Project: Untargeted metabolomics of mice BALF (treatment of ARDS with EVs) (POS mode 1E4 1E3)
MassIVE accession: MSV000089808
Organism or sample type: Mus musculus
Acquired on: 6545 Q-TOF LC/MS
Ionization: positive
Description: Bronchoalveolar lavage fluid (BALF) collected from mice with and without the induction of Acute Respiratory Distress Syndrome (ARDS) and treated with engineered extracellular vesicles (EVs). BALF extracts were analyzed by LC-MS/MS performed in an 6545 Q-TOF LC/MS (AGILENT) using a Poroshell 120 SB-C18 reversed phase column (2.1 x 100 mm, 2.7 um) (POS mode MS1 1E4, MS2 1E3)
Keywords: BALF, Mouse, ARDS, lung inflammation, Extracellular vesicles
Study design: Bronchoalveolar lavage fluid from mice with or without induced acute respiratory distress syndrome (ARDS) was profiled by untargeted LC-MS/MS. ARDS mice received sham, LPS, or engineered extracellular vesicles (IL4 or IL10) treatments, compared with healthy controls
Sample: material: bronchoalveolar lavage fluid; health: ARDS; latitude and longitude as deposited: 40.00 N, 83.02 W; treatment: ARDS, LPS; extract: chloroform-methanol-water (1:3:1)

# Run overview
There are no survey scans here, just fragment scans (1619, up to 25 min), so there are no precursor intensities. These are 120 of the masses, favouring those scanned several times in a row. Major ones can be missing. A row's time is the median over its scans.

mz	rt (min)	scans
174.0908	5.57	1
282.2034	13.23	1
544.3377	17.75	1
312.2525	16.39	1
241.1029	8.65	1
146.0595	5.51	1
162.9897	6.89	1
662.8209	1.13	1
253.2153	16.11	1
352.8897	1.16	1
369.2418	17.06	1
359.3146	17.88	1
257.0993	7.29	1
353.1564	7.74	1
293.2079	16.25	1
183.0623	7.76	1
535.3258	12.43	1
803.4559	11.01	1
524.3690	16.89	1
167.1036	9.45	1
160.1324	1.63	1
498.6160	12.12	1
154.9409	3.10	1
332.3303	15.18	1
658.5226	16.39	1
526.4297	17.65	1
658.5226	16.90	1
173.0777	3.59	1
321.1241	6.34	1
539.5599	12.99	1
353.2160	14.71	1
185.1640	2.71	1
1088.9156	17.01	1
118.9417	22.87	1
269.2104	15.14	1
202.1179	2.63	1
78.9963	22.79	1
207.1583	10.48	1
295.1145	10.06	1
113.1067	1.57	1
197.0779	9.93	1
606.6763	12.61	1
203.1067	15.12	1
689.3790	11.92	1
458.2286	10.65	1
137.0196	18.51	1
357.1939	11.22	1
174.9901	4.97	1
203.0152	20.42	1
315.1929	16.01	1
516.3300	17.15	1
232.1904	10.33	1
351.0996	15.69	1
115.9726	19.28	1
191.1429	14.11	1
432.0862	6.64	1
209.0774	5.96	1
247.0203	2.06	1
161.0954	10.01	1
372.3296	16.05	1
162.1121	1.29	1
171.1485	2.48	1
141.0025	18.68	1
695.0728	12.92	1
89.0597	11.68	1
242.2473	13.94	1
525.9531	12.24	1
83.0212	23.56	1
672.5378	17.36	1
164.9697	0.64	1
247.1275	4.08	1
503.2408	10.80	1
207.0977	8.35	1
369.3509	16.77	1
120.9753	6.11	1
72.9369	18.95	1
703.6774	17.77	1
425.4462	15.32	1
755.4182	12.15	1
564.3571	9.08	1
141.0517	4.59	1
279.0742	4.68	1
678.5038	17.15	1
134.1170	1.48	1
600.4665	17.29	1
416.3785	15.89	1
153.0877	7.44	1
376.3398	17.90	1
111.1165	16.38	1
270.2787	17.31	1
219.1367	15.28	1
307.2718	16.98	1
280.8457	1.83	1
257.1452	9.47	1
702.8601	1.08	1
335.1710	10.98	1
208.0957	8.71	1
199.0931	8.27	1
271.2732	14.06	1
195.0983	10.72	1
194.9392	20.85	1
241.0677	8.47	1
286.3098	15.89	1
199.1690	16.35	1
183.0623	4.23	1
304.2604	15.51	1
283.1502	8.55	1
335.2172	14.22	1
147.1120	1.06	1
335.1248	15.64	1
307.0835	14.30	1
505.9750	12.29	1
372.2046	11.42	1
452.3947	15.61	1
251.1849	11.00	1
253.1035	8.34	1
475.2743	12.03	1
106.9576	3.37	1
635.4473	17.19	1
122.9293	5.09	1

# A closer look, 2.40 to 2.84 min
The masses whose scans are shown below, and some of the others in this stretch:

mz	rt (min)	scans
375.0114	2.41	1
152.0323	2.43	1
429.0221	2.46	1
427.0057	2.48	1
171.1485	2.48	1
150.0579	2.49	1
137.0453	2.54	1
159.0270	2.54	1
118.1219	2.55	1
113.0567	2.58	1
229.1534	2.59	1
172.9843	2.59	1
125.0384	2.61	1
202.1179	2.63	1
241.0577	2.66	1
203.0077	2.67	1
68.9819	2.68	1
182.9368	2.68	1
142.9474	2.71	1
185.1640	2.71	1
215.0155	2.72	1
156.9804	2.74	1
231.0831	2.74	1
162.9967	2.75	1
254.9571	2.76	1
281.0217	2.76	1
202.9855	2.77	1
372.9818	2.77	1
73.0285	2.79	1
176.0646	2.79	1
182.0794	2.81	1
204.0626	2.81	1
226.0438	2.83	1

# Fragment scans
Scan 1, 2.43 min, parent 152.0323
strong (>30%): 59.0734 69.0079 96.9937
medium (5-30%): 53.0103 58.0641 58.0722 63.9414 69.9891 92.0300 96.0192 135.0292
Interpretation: No formula scored well. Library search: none.

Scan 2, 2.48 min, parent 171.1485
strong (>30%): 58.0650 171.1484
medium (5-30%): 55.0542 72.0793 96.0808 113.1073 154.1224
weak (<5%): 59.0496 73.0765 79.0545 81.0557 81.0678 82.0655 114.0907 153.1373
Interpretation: Ion C9H19N2O+, likely [M+H]+ of C9H18N2O; structure open.
Chance of each structure for C9H18N2O [M+H]+:
  CC1(C)CC(=NO)CC(C)(C)N1: 38%
  not listed: 62%
Annotated peaks:
  171.1484 = C9H19N2O+ (precursor)
  154.1224 = C9H16NO+ (loss of NH3)
  153.1373 = C9H17N2+ (loss of H2O)
  113.1073 = C6H13N2+ (loss of C3H6O)
  96.0808 = C6H10N+ (loss of C3H9NO)
  73.0765 = C3H9N2+ (loss of C6H10O)
  72.0793 = C4H10N+ (loss of C5H9NO)
  58.0650 = C3H8N+ (loss of C6H11NO)
  55.0542 = C4H7+ (loss of C5H12N2O)

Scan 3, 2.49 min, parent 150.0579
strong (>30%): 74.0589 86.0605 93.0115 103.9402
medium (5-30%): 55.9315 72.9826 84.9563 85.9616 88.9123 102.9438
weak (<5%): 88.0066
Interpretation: Ion C5H12NO2S+, likely [M+H]+ of C5H11NO2S; structure open.

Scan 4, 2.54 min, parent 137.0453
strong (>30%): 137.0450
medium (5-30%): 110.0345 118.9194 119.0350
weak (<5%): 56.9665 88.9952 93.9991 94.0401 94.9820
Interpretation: Ion C5H5N4O+, likely [M+H]+ of C5H4N4O; structure open. Likely class: Imidazopyrimidines.
Chance of each structure for C5H4N4O [M+H]+:
  Hypoxanthine, Oc1ncnc2nc[nH]c12: 24%
  Allopurinol, Oc1ncnc2n[nH]cc12: 16%
  3H-[1,2,4]triazolo[1,5-c]pyrimidin-7-one, O=c1cc2nc[nH]n2cn1: 8%
  8H-purin-2-ol, Oc1ncc2c(n1)=NCN=2: 7%
  not listed: 45%
Annotated peaks:
  137.0450 = C5H5N4O+ (precursor)
  119.0350 = C5H3N4+ (loss of H2O)
  110.0345 = C4H4N3O+ (loss of HCN)
  94.0401 = C4H4N3+ (loss of HNCO)

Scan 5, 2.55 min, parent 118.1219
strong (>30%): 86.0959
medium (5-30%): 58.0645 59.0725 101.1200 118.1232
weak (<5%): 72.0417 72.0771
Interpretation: Composition C6H16NO+; not identified further.
Chance of each structure for C6H15NO [M+H]+:
  N,N-diethylethanamine oxide, CC[N+]([O-])(CC)CC: 11%
  not listed: 89%
Annotated peaks:
  118.1232 = C6H16NO+ (precursor)
  86.0959 = C5H12N+ (loss of CH4O)
  58.0645 = C3H8N+ (loss of C3H8O)

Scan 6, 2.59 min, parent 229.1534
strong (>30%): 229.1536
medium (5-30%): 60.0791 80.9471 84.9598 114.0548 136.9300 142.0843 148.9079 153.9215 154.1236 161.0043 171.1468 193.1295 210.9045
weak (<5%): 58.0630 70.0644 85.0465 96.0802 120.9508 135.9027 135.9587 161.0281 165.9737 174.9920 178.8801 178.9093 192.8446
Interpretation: Best ion formula, uncertain: C11H21N2O3+.

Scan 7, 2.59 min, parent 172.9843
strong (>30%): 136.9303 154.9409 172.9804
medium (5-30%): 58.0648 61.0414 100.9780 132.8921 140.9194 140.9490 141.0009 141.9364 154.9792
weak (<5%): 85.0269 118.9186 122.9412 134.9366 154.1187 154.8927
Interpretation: Likely inorganic or metal-containing ion.

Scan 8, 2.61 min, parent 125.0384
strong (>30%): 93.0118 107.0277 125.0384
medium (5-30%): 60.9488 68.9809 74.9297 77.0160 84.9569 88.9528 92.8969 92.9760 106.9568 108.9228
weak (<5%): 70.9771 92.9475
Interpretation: Probably not a sample metabolite as such: aluminium adduct ion, AlC2H10O4+.

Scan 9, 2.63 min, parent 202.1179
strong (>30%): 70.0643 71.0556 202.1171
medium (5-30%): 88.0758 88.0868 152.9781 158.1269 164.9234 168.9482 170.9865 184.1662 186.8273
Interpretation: Ion C8H16N3O3+, likely [M+H]+ of C8H15N3O3; structure open. This scan alone may not settle the call.
Chance of each structure for C8H15N3O3 [M+H]+:
  2-Oxo-5-(3,3-dimethylguanidine-1-yl)pentanoic acid, CN(C)C(N)=NCCCC(=O)C(=O)O: 36%
  5-(3,3'-dimethylguanidino)-2-oxopentanoate, CN=C(NC)NCCCC(=O)C(=O)O: 9%
  not listed: 55%
Annotated peaks:
  202.1171 = C8H16N3O3+ (precursor)
  158.1269 = C7H16N3O+ (loss of CO2)
  88.0868 = C3H10N3+ (loss of C5H6O3)
  88.0758 = C4H10NO+ (loss of C4H6N2O2)
  70.0643 = C4H8N+ (loss of C4H8N2O3)

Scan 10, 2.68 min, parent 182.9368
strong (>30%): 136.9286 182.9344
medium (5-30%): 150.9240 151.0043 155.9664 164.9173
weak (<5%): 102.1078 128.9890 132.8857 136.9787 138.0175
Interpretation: Likely inorganic or metal-containing ion. This scan alone may not settle the call.

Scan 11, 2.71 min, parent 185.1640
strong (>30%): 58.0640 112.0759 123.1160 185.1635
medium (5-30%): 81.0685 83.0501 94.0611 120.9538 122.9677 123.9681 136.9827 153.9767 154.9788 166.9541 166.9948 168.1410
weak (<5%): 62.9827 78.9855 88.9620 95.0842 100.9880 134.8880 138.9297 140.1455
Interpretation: Composition C10H21N2O+; not identified further. This scan alone may not settle the call.
Annotated peaks:
  185.1635 = C10H21N2O+ (precursor)
  123.1160 = C9H15+ (loss of CH6N2O)
  112.0759 = C6H10NO+ (loss of C4H11N)
  81.0685 = C6H9+ (loss of C4H12N2O)
  58.0640 = C3H8N+ (loss of C7H13NO)

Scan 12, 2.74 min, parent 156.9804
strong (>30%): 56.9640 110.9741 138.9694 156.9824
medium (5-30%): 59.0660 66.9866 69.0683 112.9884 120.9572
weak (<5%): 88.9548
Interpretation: Likely inorganic or metal-containing ion.

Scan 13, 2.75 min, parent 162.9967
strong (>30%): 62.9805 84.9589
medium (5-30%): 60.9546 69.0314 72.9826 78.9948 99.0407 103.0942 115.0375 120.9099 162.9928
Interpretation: Likely inorganic or metal-containing ion. This scan alone may not settle the call.

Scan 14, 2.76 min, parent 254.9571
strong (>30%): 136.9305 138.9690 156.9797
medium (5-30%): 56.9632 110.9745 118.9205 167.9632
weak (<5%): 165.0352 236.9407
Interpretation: Likely inorganic or metal-containing ion.

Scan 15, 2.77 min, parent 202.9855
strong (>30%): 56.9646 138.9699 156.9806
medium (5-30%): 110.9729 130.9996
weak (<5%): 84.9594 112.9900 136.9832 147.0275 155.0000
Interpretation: Likely inorganic or metal-containing ion.

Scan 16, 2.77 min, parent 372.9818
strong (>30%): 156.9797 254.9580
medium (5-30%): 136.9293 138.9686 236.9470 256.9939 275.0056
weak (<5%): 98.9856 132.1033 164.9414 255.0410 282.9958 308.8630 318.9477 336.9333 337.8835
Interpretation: Likely inorganic or metal-containing ion.

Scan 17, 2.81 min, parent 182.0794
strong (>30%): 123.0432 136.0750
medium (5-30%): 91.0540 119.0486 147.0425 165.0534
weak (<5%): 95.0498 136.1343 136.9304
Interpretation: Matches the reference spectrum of Tyrosine. Formula C9H11NO3, ion [M+H]+, structure NC(Cc1ccc(O)cc1)C(=O)O. Isomers are not excluded. (Organic acids and derivatives / Carboxylic acids and derivatives).
Annotated peaks:
  165.0534 = C9H9O3+ (loss of NH3)
  147.0425 = C9H7O2+ (loss of H2O + NH3)
  136.0750 = C8H10NO+ (loss of CH2O2)
  123.0432 = C7H7O2+ (loss of C2H5NO)
  119.0486 = C8H7O+ (loss of CH5NO2)
  95.0498 = C6H7O+ (loss of C3H5NO2)
  91.0540 = C7H7+ (loss of C2H5NO3)

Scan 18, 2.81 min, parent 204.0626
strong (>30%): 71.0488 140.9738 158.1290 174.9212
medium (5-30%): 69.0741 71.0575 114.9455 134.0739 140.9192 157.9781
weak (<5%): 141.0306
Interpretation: Comes out with scan 17, and together they fit one molecule, C9H11NO3, as [M+H]+ there and [M+Na]+ here. The ion is then C9H11NNaO3+.

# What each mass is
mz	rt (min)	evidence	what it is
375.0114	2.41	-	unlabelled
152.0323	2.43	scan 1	unlabelled
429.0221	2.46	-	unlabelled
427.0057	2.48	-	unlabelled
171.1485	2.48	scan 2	probably C9H18N2O [M+H]+
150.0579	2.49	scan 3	probably C5H11NO2S [M+H]+
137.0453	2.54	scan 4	probably C5H4N4O [M+H]+
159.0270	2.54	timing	probably [M+Na]+ of the molecule that gives 137.0453 (C5H4N4O)
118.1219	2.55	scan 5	C6H16NO+
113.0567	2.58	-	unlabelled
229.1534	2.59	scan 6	tentatively C11H21N2O3+
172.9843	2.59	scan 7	probably an inorganic or metal-containing ion
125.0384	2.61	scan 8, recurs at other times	probably an aluminium adduct ion (perhaps background, or a peak's tail)
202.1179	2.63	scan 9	probably C8H15N3O3 [M+H]+
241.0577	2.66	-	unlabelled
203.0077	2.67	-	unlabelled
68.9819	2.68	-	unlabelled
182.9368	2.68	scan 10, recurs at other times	probably an inorganic or metal-containing ion (perhaps background, or a peak's tail)
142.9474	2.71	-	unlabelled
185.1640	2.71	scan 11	probably C10H21N2O+
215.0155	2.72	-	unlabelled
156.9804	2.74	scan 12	probably an inorganic or metal-containing ion
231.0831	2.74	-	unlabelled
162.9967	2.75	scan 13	probably an inorganic or metal-containing ion
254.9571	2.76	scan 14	probably an inorganic or metal-containing ion
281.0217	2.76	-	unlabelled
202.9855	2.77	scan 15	probably an inorganic or metal-containing ion
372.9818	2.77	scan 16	probably an inorganic or metal-containing ion
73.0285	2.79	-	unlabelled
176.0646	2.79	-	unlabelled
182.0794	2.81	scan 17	putatively Tyrosine, C9H11NO3 [M+H]+
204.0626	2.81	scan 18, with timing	probably [M+Na]+ of the molecule that gives 182.0794 (putatively Tyrosine)
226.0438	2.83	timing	probably [M+2Na-H]+ of the molecule that gives 182.0794 (putatively Tyrosine)

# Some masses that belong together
- At 2.54 min, 2 masses probably come from one molecule, C5H4N4O: 137.0453 [M+H]+ and 159.0270 [M+Na]+.
- At 2.81 min, 3 masses probably come from one molecule, putatively Tyrosine (C9H11NO3): 182.0794 [M+H]+, 204.0626 [M+Na]+ and 226.0438 [M+2Na-H]+.